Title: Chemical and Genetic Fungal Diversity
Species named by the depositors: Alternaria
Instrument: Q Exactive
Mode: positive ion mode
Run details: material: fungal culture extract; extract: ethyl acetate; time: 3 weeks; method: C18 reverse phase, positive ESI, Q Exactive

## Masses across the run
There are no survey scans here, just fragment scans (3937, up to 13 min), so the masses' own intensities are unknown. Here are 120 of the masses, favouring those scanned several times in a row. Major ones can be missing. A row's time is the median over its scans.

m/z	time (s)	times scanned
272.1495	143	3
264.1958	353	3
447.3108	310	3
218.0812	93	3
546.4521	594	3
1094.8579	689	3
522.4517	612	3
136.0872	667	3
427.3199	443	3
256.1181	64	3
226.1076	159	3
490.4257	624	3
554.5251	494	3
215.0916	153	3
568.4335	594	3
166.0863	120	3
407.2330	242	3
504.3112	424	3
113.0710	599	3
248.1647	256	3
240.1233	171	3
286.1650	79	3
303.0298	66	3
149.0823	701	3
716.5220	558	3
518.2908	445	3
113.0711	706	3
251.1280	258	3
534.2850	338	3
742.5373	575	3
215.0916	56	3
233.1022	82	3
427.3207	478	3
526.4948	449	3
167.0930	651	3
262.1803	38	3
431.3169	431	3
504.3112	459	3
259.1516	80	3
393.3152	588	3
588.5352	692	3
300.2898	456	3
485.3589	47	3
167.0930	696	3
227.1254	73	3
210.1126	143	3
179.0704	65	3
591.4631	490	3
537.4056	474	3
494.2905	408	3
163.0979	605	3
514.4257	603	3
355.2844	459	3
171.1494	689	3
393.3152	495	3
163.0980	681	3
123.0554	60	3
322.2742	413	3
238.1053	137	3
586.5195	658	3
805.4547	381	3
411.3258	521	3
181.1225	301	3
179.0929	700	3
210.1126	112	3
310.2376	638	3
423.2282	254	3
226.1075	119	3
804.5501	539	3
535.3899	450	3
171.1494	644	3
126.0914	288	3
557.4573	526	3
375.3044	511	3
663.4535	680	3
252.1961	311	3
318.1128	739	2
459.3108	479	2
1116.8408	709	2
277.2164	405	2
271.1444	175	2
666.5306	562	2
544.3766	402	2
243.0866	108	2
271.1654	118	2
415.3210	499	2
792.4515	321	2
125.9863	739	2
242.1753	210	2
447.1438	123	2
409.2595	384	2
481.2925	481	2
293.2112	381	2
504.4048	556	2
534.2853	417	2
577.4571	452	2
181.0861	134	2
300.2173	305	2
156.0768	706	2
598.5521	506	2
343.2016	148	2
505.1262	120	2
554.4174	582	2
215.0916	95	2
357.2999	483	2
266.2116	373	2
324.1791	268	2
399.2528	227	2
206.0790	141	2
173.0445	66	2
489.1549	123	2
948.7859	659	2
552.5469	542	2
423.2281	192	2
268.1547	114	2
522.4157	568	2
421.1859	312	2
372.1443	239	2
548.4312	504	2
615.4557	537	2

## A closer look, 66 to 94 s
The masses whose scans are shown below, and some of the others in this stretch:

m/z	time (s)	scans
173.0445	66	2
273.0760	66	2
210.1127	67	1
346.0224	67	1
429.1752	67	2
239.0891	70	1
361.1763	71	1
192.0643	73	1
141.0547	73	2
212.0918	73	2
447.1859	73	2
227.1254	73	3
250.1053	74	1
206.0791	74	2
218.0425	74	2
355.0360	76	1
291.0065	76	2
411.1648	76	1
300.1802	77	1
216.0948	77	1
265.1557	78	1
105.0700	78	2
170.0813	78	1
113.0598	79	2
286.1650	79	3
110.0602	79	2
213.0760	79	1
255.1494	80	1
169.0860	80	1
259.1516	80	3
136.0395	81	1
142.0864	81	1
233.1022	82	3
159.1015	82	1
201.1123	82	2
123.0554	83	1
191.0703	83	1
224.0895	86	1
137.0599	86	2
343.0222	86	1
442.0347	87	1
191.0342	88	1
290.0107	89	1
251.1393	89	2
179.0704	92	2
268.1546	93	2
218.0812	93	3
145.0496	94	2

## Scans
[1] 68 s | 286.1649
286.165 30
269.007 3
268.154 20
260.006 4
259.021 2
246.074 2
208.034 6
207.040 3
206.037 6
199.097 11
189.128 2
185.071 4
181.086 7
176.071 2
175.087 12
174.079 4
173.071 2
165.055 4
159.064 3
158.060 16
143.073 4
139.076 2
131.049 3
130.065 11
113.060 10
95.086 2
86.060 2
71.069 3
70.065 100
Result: Ion C14H24NO5+, likely [M+H]+ of C14H23NO5; structure open. Confidence 0.84.
Peak formulas, by exact mass: 70.065 C4H8N+ | 113.060 C6H9O2+ | 130.065 C9H8N+ | 181.086 C10H13O3+ | 199.097 C10H15O4+ | 268.154 C14H22NO4+ | 286.165 precursor

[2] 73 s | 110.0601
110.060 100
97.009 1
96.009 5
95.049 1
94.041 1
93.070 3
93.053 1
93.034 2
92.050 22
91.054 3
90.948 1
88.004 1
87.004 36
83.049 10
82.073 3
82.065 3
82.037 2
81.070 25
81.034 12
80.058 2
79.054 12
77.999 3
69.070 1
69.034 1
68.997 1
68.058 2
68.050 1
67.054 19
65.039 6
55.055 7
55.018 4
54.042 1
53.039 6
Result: Ion C6H8NO+, likely [M+H]+ of C6H7NO; structure open. Confidence 0.89.
Ranked candidates for C6H7NO [M+H]+: 2-aminophenol, Nc1ccccc1O 0.05 | 2-methyl-4-oxopent-2-enenitrile, CC(=O)C=C(C)C#N 0.04 | 3-oxocyclopentanecarbonitrile, N#CC1CCC(=O)C1 0.03 | something else 0.88
Peak formulas, by exact mass: 53.039 C4H5+ | 55.018 C3H3O+ | 55.055 C4H7+ | 65.039 C5H5+ | 67.054 C5H7+ | 68.050 C4H6N+ | 81.034 C5H5O+ | 82.065 C5H8N+ | 83.049 C5H7O+ | 92.050 C6H6N+ | 93.034 C6H5O+ | 110.060 precursor

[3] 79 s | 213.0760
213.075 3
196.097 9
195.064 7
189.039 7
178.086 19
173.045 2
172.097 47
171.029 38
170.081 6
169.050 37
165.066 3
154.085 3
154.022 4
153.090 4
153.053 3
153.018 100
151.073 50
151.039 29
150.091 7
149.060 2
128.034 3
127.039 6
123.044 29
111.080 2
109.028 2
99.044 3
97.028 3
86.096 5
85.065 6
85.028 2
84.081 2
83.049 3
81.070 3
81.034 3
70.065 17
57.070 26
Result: Mass differences fit C3H6 to 171.029. Small ions: 171.029 C7H7O5+, 169.050 C8H9O4+, 150.091 C9H12NO+, 127.039 C6H7O3+, 123.044 C7H7O2+, 85.065 C5H9O+, 70.065 C4H8N+, 57.070 C4H9+.

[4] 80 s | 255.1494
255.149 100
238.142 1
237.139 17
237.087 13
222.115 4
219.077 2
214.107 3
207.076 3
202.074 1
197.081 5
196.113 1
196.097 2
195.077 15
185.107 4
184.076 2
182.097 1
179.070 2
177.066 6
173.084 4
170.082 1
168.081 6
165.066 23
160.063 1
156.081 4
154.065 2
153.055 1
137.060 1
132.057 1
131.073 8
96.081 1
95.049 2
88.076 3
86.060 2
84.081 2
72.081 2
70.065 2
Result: Probably not a sample metabolite as such: calcium adduct ion, CaC10H23N4O+. Confidence 0.57.

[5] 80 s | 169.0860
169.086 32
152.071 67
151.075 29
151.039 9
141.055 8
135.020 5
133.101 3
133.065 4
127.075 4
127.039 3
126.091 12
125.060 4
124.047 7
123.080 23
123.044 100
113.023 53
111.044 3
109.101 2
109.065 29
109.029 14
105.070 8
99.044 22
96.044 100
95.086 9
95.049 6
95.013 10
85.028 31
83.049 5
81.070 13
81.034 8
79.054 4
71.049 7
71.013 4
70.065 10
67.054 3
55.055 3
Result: Ion C9H13O3+, likely [M+H]+ of C9H12O3; structure open. Confidence 0.78.
Peak formulas, by exact mass: 71.013 C3H3O2+ | 71.049 C4H7O+ | 79.054 C6H7+ | 81.034 C5H5O+ | 81.070 C6H9+ | 83.049 C5H7O+ | 85.028 C4H5O2+ | 95.013 C5H3O2+ | 95.049 C6H7O+ | 95.086 C7H11+ | 99.044 C5H7O2+ | 105.070 C8H9+ | 109.029 C6H5O2+ | 109.065 C7H9O+ | 113.023 C5H5O3+ | 123.044 C7H7O2+ | 123.080 C8H11O+ | 133.065 C9H9O+ | 141.055 C7H9O3+ | 151.075 C9H11O2+ | 169.086 precursor

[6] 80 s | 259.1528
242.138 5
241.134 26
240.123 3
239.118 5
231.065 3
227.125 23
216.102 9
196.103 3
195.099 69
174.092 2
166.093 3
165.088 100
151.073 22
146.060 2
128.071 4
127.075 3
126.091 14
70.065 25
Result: Small ions: 126.091 C7H12NO+, 70.065 C4H8N+.

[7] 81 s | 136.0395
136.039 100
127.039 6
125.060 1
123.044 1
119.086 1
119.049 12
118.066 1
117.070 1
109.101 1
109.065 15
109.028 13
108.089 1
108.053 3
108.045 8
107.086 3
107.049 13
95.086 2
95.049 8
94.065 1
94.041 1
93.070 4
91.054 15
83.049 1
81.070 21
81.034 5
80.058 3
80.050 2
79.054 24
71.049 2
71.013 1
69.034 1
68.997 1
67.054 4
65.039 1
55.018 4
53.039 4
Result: Composition C7H6NO2+; not identified further.

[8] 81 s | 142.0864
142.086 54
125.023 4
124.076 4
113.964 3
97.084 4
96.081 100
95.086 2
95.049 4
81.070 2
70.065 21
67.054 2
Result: Composition C7H12NO2+; not identified further. Confidence 1.00.
Peak formulas, by exact mass: 70.065 C4H8N+ | 96.081 C6H10N+ | 142.086 precursor

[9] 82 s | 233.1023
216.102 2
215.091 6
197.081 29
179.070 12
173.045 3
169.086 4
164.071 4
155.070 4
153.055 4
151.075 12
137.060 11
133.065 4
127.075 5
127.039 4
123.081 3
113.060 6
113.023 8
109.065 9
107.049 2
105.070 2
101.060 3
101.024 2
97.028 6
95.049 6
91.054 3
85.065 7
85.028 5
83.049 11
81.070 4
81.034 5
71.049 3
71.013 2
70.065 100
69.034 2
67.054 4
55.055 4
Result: Mass differences fit 2 H2O to 197.081, 3 H2O to 179.070. Small ions: 113.060 C6H9O2+, 113.023 C5H5O3+, 109.065 C7H9O+, 97.028 C5H5O2+, 95.049 C6H7O+, 85.065 C5H9O+, 85.028 C4H5O2+, 83.049 C5H7O+, 81.034 C5H5O+, 70.065 C4H8N+.

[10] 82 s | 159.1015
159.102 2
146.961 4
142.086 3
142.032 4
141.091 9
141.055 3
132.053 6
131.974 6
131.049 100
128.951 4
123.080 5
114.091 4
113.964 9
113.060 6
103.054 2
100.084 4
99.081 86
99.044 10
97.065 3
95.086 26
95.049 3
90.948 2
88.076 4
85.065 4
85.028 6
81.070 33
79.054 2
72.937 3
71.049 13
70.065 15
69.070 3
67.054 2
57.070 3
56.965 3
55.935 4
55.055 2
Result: Mass differences fit C2H4O2 to 99.081, CH2O2 + H2O to 95.086. Small ions: 141.091 C8H13O2+, 113.060 C6H9O2+, 99.081 C6H11O+, 99.044 C5H7O2+, 95.086 C7H11+, 85.028 C4H5O2+, 81.070 C6H9+, 71.049 C4H7O+.

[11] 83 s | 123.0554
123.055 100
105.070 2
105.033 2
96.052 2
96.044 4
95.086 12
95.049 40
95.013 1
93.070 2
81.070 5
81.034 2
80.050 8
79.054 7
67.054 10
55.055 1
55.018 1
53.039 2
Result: Composition C6H7N2O+; not identified further.

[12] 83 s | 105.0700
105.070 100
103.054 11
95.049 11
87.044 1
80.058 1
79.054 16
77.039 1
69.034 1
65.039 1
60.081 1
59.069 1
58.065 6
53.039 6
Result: Composition C8H9+; not identified further.

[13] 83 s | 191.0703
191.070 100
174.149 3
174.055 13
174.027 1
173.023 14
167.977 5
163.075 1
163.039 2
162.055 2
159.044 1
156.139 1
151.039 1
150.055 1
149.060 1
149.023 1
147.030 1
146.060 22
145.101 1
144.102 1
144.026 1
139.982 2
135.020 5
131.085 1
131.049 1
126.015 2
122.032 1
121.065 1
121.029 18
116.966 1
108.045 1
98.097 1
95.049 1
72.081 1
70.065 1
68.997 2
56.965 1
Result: Ion formula probably C11H11O3+.

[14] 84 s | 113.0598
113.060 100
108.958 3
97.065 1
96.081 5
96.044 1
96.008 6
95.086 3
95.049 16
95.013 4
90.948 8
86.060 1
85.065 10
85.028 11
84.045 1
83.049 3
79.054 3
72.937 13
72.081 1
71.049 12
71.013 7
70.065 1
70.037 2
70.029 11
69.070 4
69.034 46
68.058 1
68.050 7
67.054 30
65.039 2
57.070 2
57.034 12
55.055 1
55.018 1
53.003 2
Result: Composition C6H9O2+; not identified further. Confidence 1.00.
Ranked candidates for C6H10O3 [M+H-H2O]+: (Hydroxyethyl)methacrylate, C=C(C)C(=O)OCCO 0.14 | something else 0.86
Peak formulas, by exact mass: 57.034 C3H5O+ | 57.070 C4H9+ | 65.039 C5H5+ | 67.054 C5H7+ | 69.034 C4H5O+ | 69.070 C5H9+ | 71.013 C3H3O2+ | 71.049 C4H7O+ | 83.049 C5H7O+ | 85.028 C4H5O2+ | 85.065 C5H9O+ | 95.049 C6H7O+ | 113.060 precursor

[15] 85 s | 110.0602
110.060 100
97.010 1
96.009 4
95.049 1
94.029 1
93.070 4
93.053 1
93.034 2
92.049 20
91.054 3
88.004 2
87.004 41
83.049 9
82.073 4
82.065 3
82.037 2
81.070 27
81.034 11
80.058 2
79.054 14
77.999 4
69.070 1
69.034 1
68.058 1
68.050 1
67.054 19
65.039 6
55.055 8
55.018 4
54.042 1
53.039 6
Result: Ion C6H8NO+, likely [M+H]+ of C6H7NO; structure open.

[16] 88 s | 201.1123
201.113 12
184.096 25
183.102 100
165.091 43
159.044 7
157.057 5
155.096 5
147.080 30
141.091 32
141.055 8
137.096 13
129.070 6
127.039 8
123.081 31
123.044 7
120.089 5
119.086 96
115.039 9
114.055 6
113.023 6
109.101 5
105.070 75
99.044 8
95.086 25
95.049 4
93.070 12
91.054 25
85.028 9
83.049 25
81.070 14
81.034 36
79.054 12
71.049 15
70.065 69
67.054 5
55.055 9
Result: Mass differences fit H2O to 183.102, 2 H2O to 165.091, 3 H2O to 147.080, C2H4O2 to 141.091. Small ions: 141.091 C8H13O2+, 141.055 C7H9O3+, 137.096 C9H13O+, 127.039 C6H7O3+, 123.081 C8H11O+, 115.039 C5H7O3+, 113.023 C5H5O3+, 109.101 C8H13+, 99.044 C5H7O2+, 95.086 C7H11+, 93.070 C7H9+, 85.028 C4H5O2+, 83.049 C5H7O+, 81.070 C6H9+, 81.034 C5H5O+, 79.054 C6H7+, 71.049 C4H7O+, 70.065 C4H8N+, 67.054 C5H7+, 55.055 C4H7+.

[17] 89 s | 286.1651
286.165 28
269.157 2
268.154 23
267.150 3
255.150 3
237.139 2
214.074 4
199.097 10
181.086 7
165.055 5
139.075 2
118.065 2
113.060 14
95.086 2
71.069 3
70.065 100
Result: Ion C14H24NO5+, likely [M+H]+ of C14H23NO5; structure open. Confidence 0.86.
Peak formulas, by exact mass: 70.065 C4H8N+ | 113.060 C6H9O2+ | 181.086 C10H13O3+ | 199.097 C10H15O4+ | 268.154 C14H22NO4+ | 286.165 precursor

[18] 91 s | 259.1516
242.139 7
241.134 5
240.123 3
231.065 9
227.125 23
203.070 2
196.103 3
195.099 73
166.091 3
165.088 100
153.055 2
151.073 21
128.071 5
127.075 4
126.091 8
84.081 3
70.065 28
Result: Ion C9H19N6O3+, likely [M+H]+ of C9H18N6O3; structure open. Confidence 0.94. Likely class: Triazines.
Ranked candidates for C9H18N6O3 [M+H]+: COCNc1nc(NCOC)nc(NCOC)n1 0.45 | COCNc1nc(N)nc(N(COC)COC)n1 0.24 | something else 0.31
Peak formulas, by exact mass: 70.065 C4H8N+ | 128.071 C6H10NO2+ | 165.088 C6H9N6+ | 195.099 C7H11N6O+ | 227.125 C8H15N6O2+

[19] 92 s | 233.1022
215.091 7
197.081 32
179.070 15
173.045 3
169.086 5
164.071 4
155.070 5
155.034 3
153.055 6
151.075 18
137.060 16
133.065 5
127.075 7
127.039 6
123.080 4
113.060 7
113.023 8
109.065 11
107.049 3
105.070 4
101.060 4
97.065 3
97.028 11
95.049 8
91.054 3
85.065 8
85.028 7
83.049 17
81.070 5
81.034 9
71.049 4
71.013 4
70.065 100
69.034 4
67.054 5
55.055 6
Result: Mass differences fit 2 H2O to 197.081, 3 H2O to 179.070. Small ions: 155.070 C8H11O3+, 127.075 C7H11O2+, 127.039 C6H7O3+, 113.060 C6H9O2+, 113.023 C5H5O3+, 109.065 C7H9O+, 97.028 C5H5O2+, 95.049 C6H7O+, 85.065 C5H9O+, 85.028 C4H5O2+, 83.049 C5H7O+, 81.070 C6H9+, 81.034 C5H5O+, 70.065 C4H8N+, 55.055 C4H7+.

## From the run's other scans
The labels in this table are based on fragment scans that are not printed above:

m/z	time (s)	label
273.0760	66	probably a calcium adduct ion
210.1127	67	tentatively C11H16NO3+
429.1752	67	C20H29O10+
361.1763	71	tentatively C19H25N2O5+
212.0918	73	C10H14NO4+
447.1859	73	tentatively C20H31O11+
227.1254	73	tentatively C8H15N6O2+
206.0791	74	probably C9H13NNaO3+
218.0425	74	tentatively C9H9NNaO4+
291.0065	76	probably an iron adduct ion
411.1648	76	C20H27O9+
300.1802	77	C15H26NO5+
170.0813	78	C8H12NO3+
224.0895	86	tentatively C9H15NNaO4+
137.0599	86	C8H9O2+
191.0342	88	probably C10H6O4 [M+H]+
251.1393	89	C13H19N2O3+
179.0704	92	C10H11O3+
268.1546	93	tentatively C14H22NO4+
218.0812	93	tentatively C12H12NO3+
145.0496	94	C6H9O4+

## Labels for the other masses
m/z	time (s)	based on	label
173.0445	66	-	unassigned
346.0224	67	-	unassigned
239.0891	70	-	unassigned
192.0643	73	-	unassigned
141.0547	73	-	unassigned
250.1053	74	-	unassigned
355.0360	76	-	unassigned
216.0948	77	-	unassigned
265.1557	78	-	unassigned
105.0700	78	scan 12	probably C8H9+
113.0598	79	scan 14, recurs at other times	C6H9O2+ (perhaps background, or a peak's tail)
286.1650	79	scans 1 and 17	probably C14H23NO5 [M+H]+
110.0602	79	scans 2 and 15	probably C6H7NO [M+H]+
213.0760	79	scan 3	unassigned
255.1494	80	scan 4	probably a calcium adduct ion
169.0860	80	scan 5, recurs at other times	probably C9H12O3 [M+H]+ (perhaps background, or a peak's tail)
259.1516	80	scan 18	probably C9H18N6O3 [M+H]+
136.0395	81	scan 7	probably C7H6NO2+
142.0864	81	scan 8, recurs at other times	C7H12NO2+ (perhaps background, or a peak's tail)
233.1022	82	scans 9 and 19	unassigned
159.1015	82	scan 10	unassigned
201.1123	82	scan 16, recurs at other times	unassigned (perhaps background, or a peak's tail)
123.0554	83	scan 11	probably C6H7N2O+
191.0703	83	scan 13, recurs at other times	tentatively C11H11O3+ (perhaps background, or a peak's tail)
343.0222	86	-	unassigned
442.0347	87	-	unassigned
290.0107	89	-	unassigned